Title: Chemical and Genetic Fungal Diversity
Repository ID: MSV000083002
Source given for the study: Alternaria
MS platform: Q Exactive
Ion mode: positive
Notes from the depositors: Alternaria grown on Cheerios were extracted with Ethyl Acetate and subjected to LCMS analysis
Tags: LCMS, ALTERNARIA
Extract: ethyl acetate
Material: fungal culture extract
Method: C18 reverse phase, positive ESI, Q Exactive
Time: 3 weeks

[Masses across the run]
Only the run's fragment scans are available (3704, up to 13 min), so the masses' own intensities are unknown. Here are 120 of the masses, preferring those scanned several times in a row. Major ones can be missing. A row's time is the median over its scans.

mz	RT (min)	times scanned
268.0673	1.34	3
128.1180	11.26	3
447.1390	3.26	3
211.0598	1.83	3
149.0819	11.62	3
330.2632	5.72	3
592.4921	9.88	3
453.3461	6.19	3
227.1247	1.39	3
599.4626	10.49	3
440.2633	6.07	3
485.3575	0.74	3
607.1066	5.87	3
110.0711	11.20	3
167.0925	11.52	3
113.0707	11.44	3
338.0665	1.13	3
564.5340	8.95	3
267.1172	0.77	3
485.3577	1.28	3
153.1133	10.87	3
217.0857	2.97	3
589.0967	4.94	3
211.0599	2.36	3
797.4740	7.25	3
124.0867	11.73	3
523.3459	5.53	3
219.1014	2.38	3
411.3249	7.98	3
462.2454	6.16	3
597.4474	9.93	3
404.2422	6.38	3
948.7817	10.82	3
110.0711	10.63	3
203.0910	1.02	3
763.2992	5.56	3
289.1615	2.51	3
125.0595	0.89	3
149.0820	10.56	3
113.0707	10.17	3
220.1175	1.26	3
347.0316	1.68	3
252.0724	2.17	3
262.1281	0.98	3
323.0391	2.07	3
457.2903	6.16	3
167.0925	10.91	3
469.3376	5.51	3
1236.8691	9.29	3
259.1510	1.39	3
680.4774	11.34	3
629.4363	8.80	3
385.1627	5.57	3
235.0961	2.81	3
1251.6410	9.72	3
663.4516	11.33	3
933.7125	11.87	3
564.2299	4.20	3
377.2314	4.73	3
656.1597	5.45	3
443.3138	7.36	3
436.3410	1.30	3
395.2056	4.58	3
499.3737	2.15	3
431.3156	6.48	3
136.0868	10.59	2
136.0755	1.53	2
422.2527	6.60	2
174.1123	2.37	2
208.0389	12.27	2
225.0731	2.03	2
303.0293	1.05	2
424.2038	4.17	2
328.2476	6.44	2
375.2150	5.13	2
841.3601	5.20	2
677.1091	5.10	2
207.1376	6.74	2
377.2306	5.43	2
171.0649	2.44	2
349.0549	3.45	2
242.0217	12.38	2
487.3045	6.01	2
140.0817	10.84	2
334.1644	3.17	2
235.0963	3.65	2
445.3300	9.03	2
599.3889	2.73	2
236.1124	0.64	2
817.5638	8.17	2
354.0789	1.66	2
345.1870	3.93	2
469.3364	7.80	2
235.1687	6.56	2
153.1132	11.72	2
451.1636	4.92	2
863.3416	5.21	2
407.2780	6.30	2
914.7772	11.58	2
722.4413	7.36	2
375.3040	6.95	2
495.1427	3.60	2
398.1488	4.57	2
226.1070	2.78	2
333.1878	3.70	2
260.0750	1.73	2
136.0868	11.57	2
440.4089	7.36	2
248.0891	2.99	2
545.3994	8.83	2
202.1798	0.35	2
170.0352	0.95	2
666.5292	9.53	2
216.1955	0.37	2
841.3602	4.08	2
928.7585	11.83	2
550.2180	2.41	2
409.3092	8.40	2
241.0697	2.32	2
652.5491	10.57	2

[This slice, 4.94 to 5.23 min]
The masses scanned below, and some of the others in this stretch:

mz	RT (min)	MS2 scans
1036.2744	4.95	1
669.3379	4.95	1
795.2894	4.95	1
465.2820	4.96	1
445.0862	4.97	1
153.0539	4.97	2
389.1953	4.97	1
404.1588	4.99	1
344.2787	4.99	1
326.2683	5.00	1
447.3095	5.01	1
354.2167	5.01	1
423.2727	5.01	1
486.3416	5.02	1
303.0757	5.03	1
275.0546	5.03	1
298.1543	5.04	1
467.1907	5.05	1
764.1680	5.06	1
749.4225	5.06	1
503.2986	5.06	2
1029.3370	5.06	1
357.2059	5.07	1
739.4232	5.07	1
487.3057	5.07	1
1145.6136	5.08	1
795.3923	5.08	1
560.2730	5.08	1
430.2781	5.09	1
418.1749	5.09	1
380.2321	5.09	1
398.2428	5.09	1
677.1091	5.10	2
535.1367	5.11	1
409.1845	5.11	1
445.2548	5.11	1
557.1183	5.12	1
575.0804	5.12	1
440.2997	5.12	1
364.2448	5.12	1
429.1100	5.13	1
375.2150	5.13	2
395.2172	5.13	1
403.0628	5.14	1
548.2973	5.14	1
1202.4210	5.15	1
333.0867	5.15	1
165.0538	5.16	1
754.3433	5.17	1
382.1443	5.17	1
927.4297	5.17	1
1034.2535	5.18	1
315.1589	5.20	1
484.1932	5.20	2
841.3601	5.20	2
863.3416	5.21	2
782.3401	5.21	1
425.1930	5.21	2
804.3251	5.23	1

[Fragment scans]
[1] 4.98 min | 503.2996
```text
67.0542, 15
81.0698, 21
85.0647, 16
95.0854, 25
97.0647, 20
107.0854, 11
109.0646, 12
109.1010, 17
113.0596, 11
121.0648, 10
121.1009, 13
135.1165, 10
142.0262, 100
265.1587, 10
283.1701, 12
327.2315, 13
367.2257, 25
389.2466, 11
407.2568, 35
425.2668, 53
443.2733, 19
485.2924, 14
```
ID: The ion is C29H43O7+. A better scan would help confirm this. (p = 0.90)

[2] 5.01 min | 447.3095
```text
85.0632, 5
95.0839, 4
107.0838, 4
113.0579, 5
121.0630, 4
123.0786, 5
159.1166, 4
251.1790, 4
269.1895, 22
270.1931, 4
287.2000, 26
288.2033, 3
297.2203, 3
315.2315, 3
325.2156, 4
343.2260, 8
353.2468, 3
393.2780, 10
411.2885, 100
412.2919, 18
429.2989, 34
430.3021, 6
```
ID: Mass differences fit H2O to 429.2989, 2 H2O to 411.2885, 3 H2O to 393.2780. Formula candidates: C27H43O5+, score 0.93. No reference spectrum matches.

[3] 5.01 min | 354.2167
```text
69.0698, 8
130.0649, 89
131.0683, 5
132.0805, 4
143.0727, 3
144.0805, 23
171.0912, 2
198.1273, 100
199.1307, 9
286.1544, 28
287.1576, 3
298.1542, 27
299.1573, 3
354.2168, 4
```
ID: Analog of Tryprostatin B (CC(C)=CCc1[nH]c2ccccc2c1CC1NC(=O)C2CCCN2C1=O); mass difference +2.0157, +H2. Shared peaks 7, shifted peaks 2. Likely C21H27N3O2, observed as [M+H]+. Probably two more hydrogens (a reduced form); the site is not known. The formula is firmer than the structure.

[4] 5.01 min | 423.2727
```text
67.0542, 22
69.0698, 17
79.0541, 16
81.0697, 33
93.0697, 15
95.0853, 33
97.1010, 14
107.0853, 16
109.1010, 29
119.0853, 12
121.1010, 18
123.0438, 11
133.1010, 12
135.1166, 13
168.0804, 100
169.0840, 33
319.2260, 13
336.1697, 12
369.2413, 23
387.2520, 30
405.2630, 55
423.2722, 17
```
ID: Mass differences fit H2O to 405.2630, 2 H2O to 387.2520, 3 H2O to 369.2413. Ion formula probably C24H39O6+. Another ion of the same compound would help confirm this. (p = 0.80)

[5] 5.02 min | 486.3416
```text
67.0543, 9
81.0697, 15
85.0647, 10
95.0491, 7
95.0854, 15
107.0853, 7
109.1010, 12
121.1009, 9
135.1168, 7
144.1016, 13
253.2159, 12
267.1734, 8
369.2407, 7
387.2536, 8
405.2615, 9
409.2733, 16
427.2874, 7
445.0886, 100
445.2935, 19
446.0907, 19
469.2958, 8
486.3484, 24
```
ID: Fragments with one fitting formula: 144.1016 C7H14NO2+, 109.1010 C8H13+, 95.0854 C7H11+, 85.0647 C5H9O+, 81.0697 C6H9+. Formula: undetermined. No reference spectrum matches.

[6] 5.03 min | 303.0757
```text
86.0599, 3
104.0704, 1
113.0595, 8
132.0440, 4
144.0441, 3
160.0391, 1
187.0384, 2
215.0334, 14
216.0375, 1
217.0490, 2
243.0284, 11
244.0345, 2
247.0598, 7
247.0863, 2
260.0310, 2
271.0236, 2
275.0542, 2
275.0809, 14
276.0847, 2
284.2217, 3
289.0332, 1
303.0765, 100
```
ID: Mass differences fit CO to 275.0809. Likely formula C18H10N2O3 ([M+H]+, ion C18H11N2O3+).

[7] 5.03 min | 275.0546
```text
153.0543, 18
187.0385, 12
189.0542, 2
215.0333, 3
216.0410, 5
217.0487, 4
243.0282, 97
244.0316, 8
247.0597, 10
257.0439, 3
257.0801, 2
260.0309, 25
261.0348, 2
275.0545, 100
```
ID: The ion is C14H11O6+. (p = 0.99)

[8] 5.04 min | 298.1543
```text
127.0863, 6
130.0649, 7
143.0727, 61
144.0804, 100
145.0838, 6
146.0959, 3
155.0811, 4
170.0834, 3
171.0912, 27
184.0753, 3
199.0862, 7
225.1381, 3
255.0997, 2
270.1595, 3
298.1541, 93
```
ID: The ion is C17H20N3O2+. (p = 1.00) Likely class: Indoles and derivatives.

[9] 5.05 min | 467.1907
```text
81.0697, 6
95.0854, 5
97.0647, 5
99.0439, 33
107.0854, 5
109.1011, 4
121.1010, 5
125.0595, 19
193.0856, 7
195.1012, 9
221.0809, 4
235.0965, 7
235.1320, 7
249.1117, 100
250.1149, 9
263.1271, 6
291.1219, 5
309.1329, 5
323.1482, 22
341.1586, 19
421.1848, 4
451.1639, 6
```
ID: The ion is C23H31O10+. (p = 0.92)

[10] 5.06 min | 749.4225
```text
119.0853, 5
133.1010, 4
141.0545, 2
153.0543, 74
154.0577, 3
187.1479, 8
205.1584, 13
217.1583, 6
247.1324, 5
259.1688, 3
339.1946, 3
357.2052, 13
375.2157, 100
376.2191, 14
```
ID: Possibly a dimer of the ion at 375.2157. Fragments with one fitting formula: 153.0543 C8H9O3+, 119.0853 C9H11+. Formula candidates: C44H61O10+, score 0.25. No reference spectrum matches.

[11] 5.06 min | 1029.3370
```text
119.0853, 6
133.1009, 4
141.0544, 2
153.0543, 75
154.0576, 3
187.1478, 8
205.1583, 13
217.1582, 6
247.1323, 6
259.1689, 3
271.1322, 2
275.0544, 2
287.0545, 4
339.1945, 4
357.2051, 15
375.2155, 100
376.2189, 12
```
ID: Fragments with one fitting formula: 153.0543 C8H9O3+, 119.0853 C9H11+. Formula: undetermined. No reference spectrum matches.

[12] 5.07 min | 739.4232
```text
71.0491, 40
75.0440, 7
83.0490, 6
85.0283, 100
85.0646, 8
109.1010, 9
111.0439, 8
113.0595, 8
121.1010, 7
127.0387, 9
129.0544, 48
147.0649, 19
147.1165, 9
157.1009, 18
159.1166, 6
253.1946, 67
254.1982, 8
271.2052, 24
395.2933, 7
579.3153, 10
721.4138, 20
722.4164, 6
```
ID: Mass differences fit H2O to 721.4138. Tentatively CC1OC(OC2C(OC3CCC4(C)C(=CCC5C4CCC4(C)C5CC5OC6(CCC(CO)CO6)C(C)C54)C3)OC(CO)C(O)C2O)C(O)C(O)C1O or a related isomer (C39H62O13, [M+H]+). (p = 0.52) Likely class: Steroids and steroid derivatives.

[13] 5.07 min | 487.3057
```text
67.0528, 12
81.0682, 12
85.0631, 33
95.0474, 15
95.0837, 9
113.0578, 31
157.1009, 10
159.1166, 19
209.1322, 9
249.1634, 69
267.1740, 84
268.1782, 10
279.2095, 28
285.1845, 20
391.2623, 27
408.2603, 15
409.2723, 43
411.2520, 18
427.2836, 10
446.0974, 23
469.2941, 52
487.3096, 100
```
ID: Fragments with one fitting formula: 159.1166 C12H15+, 157.1009 C12H13+. Formula candidates: C30H39N4O2+, score 0.33. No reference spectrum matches.

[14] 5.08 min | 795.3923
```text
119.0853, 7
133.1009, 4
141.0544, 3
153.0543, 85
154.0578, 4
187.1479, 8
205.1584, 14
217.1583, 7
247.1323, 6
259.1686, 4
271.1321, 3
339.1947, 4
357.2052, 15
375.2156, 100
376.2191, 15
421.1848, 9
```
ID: Fragments with one fitting formula: 153.0543 C8H9O3+, 119.0853 C9H11+. Formula: undetermined. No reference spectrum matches.

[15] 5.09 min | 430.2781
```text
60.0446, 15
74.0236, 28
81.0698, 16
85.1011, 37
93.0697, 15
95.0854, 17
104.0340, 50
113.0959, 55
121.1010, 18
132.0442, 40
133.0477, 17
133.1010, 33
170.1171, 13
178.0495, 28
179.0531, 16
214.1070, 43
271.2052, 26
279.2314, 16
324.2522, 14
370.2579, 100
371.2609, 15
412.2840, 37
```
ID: Mass differences fit C2H4O2 to 370.2579. Likely formula C22H39NO7 ([M+H]+, ion C22H40NO7+). (p = 0.86).
Structure candidates for C22H39NO7 [M+H]+, most likely first:
CCCCCCC(=O)CCCCCCC=CC(OC(C)=O)C(O)C(O)C(N)C(=O)O (in silico) 0.11
CCCCCCC(=O)CCCCCCC=CC(O)C(OC(C)=O)C(O)C(N)C(=O)O (in silico) 0.04
something else 0.85

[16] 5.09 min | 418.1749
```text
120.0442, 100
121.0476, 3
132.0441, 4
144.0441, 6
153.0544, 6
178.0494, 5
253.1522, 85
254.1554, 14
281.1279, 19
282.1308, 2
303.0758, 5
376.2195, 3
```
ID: Likely formula C24H23N3O4 ([M+H]+, ion C24H24N3O4+). (p = 0.90)

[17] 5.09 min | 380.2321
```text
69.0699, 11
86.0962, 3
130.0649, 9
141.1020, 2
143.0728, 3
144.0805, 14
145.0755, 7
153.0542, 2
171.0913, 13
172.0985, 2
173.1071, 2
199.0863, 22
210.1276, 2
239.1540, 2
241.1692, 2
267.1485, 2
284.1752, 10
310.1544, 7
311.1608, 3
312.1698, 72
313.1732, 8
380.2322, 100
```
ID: Likely formula C23H29N3O2 ([M+H]+, ion C23H30N3O2+). (p = 0.93)

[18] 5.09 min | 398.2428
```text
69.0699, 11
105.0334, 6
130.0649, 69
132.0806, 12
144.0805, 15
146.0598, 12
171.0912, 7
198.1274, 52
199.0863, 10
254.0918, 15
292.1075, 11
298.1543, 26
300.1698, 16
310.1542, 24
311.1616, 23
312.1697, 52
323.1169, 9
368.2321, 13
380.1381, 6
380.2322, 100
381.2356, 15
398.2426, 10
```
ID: The ion is C23H32N3O3+. (p = 0.99)

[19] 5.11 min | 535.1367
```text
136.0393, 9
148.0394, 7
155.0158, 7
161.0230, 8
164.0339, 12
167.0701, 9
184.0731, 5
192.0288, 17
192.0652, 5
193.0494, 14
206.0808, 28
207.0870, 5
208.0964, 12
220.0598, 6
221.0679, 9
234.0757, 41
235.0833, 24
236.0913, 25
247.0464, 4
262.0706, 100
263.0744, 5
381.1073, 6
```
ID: Fragments with one fitting formula: 167.0701 C9H11O3+. Formula candidates: C24H27N2O10S+, score 0.24. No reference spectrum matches.

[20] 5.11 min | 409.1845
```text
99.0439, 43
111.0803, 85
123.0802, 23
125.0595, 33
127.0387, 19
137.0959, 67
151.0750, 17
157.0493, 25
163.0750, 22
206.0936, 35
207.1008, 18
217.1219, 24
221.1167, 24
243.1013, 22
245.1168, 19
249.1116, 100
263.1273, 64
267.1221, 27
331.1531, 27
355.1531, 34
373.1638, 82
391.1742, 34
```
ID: Likely formula C21H28O8 ([M+H]+, ion C21H29O8+). (p = 0.91)

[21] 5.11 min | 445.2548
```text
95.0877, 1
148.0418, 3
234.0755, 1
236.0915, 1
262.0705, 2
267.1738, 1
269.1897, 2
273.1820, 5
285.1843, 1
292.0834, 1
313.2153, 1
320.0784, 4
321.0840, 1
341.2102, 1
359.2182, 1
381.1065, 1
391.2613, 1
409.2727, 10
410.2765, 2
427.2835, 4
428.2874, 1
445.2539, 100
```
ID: Ion formula probably C24H38NaO6+. A better scan would help confirm this.

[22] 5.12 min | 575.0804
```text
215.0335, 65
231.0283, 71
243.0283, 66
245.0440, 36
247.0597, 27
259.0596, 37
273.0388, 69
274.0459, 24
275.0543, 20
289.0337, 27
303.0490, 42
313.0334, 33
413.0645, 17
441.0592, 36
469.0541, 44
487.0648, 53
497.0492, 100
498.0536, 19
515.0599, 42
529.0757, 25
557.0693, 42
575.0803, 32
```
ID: The ion is C29H19O13+. (p = 1.00)

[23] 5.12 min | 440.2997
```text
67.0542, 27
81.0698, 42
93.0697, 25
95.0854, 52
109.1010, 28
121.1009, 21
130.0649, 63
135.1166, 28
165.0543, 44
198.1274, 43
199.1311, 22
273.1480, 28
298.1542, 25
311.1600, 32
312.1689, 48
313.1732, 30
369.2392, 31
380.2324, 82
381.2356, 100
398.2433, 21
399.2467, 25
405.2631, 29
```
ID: Mass differences fit H2O + NH3 to 405.2631. Ion formula probably C24H42NO6+. (p = 0.59)

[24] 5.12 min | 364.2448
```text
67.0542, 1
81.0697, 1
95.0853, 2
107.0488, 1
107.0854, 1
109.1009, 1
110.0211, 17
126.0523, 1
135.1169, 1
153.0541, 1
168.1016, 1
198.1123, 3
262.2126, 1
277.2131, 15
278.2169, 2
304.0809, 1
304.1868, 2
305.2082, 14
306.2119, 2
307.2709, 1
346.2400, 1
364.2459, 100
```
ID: Ion formula probably C19H35NNaO4+. (p = 0.57)

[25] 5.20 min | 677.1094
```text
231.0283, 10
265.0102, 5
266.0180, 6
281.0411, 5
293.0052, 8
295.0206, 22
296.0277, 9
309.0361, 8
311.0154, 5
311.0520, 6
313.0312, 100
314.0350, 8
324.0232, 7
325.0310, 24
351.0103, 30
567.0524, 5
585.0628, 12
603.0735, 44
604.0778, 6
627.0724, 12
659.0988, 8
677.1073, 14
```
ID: Formula candidates: C31H26NaO16+, score 0.48. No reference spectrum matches.

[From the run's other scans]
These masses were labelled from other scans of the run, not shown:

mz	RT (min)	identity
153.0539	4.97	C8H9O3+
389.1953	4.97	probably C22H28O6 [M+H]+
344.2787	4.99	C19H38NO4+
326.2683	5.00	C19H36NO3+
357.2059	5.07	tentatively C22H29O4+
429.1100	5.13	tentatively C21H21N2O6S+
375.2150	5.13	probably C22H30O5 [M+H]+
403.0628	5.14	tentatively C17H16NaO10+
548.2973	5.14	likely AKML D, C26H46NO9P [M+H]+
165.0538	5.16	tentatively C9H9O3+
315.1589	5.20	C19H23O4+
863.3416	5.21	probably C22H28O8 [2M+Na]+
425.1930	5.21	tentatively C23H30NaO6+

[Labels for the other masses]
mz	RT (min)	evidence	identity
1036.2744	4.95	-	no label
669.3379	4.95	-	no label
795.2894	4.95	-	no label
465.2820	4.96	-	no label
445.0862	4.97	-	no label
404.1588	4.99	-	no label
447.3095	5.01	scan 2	no label
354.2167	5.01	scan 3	probably C21H27N3O2 [M+H]+
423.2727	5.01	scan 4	tentatively C24H39O6+
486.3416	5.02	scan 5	no label
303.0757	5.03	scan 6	probably C18H10N2O3 [M+H]+
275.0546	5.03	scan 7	C14H11O6+
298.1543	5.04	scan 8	C17H20N3O2+
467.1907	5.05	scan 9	C23H31O10+
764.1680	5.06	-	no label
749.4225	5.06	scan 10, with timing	probably [2M+H]+ of the molecule that gives 375.2150 (C22H30O5)
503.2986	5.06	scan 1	probably C29H43O7+
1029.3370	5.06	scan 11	no label
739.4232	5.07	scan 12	tentatively CC1OC(OC2C(OC3CCC4(C)C(=CCC5C4CCC4(C)C5CC5OC6(CCC(CO)CO6)C(C)C54)C3)OC(CO)C(O)C2O)C(O)C(O)C1O or an isomer, C39H62O13 [M+H]+
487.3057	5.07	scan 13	no label
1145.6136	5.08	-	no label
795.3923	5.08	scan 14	no label
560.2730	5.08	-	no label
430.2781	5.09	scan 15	probably C22H39NO7 [M+H]+
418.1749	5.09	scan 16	probably C24H23N3O4 [M+H]+
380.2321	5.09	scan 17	probably C23H29N3O2 [M+H]+
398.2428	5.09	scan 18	C23H32N3O3+
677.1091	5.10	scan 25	no label
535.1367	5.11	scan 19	no label
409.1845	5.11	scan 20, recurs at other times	probably C21H28O8 [M+H]+ (perhaps background, or a peak's tail)
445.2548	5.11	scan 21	tentatively C24H38NaO6+
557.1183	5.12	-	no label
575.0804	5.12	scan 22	C29H19O13+
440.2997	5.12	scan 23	tentatively C24H42NO6+
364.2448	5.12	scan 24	tentatively C19H35NNaO4+
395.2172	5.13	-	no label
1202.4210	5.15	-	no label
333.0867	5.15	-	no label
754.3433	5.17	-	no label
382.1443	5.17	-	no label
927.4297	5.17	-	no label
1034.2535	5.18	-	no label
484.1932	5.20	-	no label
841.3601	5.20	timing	probably [2M+H]+ of the molecule that gives 863.3416 (C22H28O8)
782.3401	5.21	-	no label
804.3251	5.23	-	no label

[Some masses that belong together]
- At 5.13 min, 2 masses probably come from one molecule, C22H30O5: 375.2150 [M+H]+ and 749.4225 [2M+H]+.
- At 5.21 min, 2 masses probably come from one molecule, C22H28O8: 863.3416 [2M+Na]+ and 841.3601 [2M+H]+.